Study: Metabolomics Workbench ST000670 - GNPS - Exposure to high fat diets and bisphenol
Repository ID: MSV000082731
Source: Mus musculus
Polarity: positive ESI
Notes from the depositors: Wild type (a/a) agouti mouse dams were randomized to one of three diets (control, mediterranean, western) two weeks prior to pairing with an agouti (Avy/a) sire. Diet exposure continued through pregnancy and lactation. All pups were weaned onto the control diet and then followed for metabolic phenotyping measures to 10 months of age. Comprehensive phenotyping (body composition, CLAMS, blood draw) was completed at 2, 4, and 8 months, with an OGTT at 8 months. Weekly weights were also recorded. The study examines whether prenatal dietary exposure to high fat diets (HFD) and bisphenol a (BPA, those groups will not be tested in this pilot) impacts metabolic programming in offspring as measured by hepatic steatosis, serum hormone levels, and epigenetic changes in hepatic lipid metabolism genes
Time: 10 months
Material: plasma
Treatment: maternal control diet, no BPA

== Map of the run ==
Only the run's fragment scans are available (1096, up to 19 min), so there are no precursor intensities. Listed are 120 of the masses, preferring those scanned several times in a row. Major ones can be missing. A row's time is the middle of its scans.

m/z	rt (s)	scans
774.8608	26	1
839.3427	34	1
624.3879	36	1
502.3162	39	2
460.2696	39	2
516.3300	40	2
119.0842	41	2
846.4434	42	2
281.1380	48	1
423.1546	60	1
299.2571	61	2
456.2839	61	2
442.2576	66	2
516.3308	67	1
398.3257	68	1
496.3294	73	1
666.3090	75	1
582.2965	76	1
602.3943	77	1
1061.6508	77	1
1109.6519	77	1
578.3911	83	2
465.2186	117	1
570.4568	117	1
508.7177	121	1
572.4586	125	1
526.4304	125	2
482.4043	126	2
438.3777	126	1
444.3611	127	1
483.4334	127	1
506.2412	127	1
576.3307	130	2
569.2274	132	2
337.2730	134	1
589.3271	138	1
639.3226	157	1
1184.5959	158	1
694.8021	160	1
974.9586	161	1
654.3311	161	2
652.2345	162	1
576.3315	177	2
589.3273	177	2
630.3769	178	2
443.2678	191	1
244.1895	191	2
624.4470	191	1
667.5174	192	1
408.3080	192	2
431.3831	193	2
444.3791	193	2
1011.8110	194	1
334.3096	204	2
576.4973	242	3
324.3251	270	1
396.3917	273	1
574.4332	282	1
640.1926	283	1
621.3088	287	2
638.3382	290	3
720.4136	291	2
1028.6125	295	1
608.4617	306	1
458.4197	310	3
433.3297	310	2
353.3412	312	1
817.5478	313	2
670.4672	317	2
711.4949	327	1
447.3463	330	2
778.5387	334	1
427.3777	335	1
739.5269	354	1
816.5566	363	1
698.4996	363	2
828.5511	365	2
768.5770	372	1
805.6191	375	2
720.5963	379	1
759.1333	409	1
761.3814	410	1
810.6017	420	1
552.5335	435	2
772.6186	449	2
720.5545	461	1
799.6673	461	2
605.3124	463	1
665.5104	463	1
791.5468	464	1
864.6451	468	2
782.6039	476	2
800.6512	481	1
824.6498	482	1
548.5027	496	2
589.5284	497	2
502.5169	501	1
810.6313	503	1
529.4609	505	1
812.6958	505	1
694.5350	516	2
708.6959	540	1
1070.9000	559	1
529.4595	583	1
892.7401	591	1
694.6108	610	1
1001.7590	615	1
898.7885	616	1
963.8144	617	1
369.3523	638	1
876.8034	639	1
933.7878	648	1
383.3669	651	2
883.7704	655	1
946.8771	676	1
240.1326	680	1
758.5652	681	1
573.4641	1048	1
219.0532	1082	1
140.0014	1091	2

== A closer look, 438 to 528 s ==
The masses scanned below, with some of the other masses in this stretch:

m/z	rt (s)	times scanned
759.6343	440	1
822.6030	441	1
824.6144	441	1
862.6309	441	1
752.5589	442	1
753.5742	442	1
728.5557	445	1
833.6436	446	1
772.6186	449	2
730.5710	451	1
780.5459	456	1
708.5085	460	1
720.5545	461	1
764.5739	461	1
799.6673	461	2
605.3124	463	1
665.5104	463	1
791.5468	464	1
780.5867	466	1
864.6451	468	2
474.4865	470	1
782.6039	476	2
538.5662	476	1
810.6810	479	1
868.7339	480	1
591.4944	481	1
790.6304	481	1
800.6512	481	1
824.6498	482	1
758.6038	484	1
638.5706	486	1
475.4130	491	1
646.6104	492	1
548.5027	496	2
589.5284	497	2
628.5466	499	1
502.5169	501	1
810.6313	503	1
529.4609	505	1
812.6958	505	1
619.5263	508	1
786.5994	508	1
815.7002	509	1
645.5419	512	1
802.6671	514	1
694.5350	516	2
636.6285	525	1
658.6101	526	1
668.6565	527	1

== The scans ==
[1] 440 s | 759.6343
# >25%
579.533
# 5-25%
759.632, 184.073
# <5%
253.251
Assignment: Best ion formula, uncertain: C43H88N2O6P+. This scan alone may not settle the call.

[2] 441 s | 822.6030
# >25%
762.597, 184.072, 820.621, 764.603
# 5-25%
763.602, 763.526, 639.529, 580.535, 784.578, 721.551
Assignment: Best ion formula, uncertain: C47H85NO8P+.

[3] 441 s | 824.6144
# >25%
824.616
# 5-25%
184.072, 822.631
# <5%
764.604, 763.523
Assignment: Best ion formula, uncertain: C47H87NO8P+.
Assigned peaks:
  824.616: C47H87NO8P+ (precursor)
  184.072: C5H15NO4P+

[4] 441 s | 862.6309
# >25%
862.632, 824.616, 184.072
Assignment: Probably PC 42:6, C50H88NO8P, as [M+H]+.
Assigned peaks:
  862.632: C50H89NO8P+ (precursor)
  824.616: C47H87NO8P+ (C3H2 lost)
  184.072: C5H15NO4P+

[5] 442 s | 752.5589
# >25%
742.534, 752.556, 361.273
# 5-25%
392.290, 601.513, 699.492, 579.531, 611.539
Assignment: Composition C43H79NO7P+; not identified further.

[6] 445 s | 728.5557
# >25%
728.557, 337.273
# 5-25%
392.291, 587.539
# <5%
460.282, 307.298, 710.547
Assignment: A weak lead: PE O-36:3, C41H78NO7P, [M+H]+.
Assigned peaks:
  728.557: C41H79NO7P+ (precursor)
  587.539: C39H71O3+
  460.282: C23H43NO6P+
  337.273: C21H37O3+

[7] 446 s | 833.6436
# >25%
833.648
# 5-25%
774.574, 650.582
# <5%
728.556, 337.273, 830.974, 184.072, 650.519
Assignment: Best ion formula, uncertain: C47H91N2NaO6P+. This scan alone may not settle the call.
Assigned peaks:
  833.648: C47H91N2NaO6P+ (precursor)
  774.574: C44H82NNaO6P+ (C3H9N lost)

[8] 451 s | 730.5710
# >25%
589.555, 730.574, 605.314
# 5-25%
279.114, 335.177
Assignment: Best ion formula, uncertain: C41H81NO7P+.
Assigned peaks:
  730.574: C41H81NO7P+ (precursor)
  589.555: C39H73O3+
  279.114: C15H20O3P+

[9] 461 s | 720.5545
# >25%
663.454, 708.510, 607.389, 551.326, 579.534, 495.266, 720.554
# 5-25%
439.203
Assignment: PE 34:0, C39H78NO8P, [M+H]+; phosphatidylethanolamine by its class-specific fragments. Only the total of carbons and double bonds is known.
Assigned peaks:
  720.554: C39H79NO8P+ (precursor)
  579.534: C37H71O4+

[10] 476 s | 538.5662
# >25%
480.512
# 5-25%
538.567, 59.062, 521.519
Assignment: Tentative formulas, best first: C34H72N3O+, score 0.12.

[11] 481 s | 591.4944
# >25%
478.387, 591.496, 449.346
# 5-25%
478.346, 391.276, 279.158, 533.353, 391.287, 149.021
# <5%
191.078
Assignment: Composition C35H68NaO5+; not identified further. This ion alone may not settle the call. Some main peaks are unassigned, so the spectrum may be mixed.

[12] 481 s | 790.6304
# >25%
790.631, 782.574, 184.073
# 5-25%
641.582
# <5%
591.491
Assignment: Composition C44H89NO8P+; not identified further.

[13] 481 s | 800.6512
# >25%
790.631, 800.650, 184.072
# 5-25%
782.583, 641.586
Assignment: Best ion formula, uncertain: C46H91NO7P+. Some main peaks are unassigned, so the spectrum may be mixed.

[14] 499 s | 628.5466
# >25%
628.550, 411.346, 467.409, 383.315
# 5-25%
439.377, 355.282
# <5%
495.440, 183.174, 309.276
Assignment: Best ion formula, uncertain: C37H74NO6+.
Assigned peaks:
  628.550: C37H74NO6+ (precursor)
  495.440: C31H59O4+
  467.409: C29H55O4+
  439.377: C27H51O4+
  411.346: C25H47O4+
  383.315: C23H43O4+
  355.282: C21H39O4+
  183.174: C12H23O+

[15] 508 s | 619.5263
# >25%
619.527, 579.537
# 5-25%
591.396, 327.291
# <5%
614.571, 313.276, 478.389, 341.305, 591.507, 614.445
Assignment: Best ion formula, uncertain: C37H72NaO5+.
Assigned peaks:
  619.527: C37H72NaO5+ (precursor)
  579.537: C37H71O4+ (HNaO lost)
  341.305: C21H41O3+
  327.291: C20H39O3+
  313.276: C19H37O3+

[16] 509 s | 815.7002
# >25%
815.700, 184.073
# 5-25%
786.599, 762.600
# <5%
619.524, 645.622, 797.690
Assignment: sphingomyelin; SM 42:1;O2; C47H95N2O6P; [M+H]+.
Assigned peaks:
  815.700: C47H96N2O6P+ (precursor)
  184.073: C5H15NO4P+

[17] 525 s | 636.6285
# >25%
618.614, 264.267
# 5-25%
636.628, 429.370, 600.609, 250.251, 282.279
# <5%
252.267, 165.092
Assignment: Fragments are those of a ceramide. Mass fits Cer 18:1;O2/23:0, C41H81NO3, as [M+H]+. Double-bond positions are not determined.
Assigned peaks:
  636.628: C41H82NO3+ (precursor)
  618.614: C41H80NO2+ (H2O lost)
  600.609: C41H78NO+ (2 H2O lost)
  282.279: C18H36NO+
  264.267: C18H34N+
  252.267: C17H34N+
  250.251: C17H32N+

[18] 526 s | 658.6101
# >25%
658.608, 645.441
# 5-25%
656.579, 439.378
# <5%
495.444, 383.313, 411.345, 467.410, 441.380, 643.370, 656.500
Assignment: Elutes with scan 17, and together they fit one molecule, C41H81NO3, as [M+H]+ there and [M+Na]+ here. So this ion is probably C41H81NNaO3+.

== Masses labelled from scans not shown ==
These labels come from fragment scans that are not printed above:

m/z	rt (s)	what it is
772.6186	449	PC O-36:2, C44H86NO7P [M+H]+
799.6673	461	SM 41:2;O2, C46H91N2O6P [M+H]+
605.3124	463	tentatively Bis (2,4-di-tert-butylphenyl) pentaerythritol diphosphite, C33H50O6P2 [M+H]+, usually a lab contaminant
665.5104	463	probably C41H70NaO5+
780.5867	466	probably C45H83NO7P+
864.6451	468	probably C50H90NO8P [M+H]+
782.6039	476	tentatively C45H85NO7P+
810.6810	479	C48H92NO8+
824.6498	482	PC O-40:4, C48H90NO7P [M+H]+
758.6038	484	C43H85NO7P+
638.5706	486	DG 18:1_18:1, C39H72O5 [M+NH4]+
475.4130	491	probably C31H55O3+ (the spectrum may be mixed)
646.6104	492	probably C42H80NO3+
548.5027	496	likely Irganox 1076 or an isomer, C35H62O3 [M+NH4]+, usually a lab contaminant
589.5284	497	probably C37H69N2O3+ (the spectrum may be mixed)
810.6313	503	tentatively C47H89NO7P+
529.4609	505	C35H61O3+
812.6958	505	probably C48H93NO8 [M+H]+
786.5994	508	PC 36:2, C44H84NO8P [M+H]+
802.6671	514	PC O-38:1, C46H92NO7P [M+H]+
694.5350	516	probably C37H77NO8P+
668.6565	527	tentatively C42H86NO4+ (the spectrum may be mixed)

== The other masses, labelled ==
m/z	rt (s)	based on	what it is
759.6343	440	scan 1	tentatively C43H88N2O6P+
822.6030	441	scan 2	tentatively C47H85NO8P+
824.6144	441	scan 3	tentatively C47H87NO8P+
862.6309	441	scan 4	likely PC 42:6, C50H88NO8P [M+H]+
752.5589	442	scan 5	probably C43H79NO7P+
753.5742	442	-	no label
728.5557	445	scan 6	tentatively PE O-36:3, C41H78NO7P [M+H]+
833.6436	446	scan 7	tentatively C47H91N2NaO6P+
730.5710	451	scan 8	tentatively C41H81NO7P+
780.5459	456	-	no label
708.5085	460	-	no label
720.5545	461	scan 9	PE 34:0, C39H78NO8P [M+H]+
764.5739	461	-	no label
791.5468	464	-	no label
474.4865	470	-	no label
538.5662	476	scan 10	no label
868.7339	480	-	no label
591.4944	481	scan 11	probably C35H68NaO5+ (the spectrum may be mixed)
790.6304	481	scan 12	probably C44H89NO8P+
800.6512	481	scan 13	tentatively C46H91NO7P+ (the spectrum may be mixed)
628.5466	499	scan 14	tentatively C37H74NO6+
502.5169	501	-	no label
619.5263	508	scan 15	tentatively C37H72NaO5+
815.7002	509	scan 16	SM 42:1;O2, C47H95N2O6P [M+H]+
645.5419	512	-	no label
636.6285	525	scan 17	Cer 18:1;O2/23:0, C41H81NO3 [M+H]+
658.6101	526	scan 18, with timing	probably [M+Na]+ of the molecule that gives 636.6285 (Cer 18:1;O2/23:0)

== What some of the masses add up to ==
- At 525 s, 2 masses probably come from one molecule, Cer 18:1;O2/23:0 (C41H81NO3): 636.6285 [M+H]+ and 658.6101 [M+Na]+.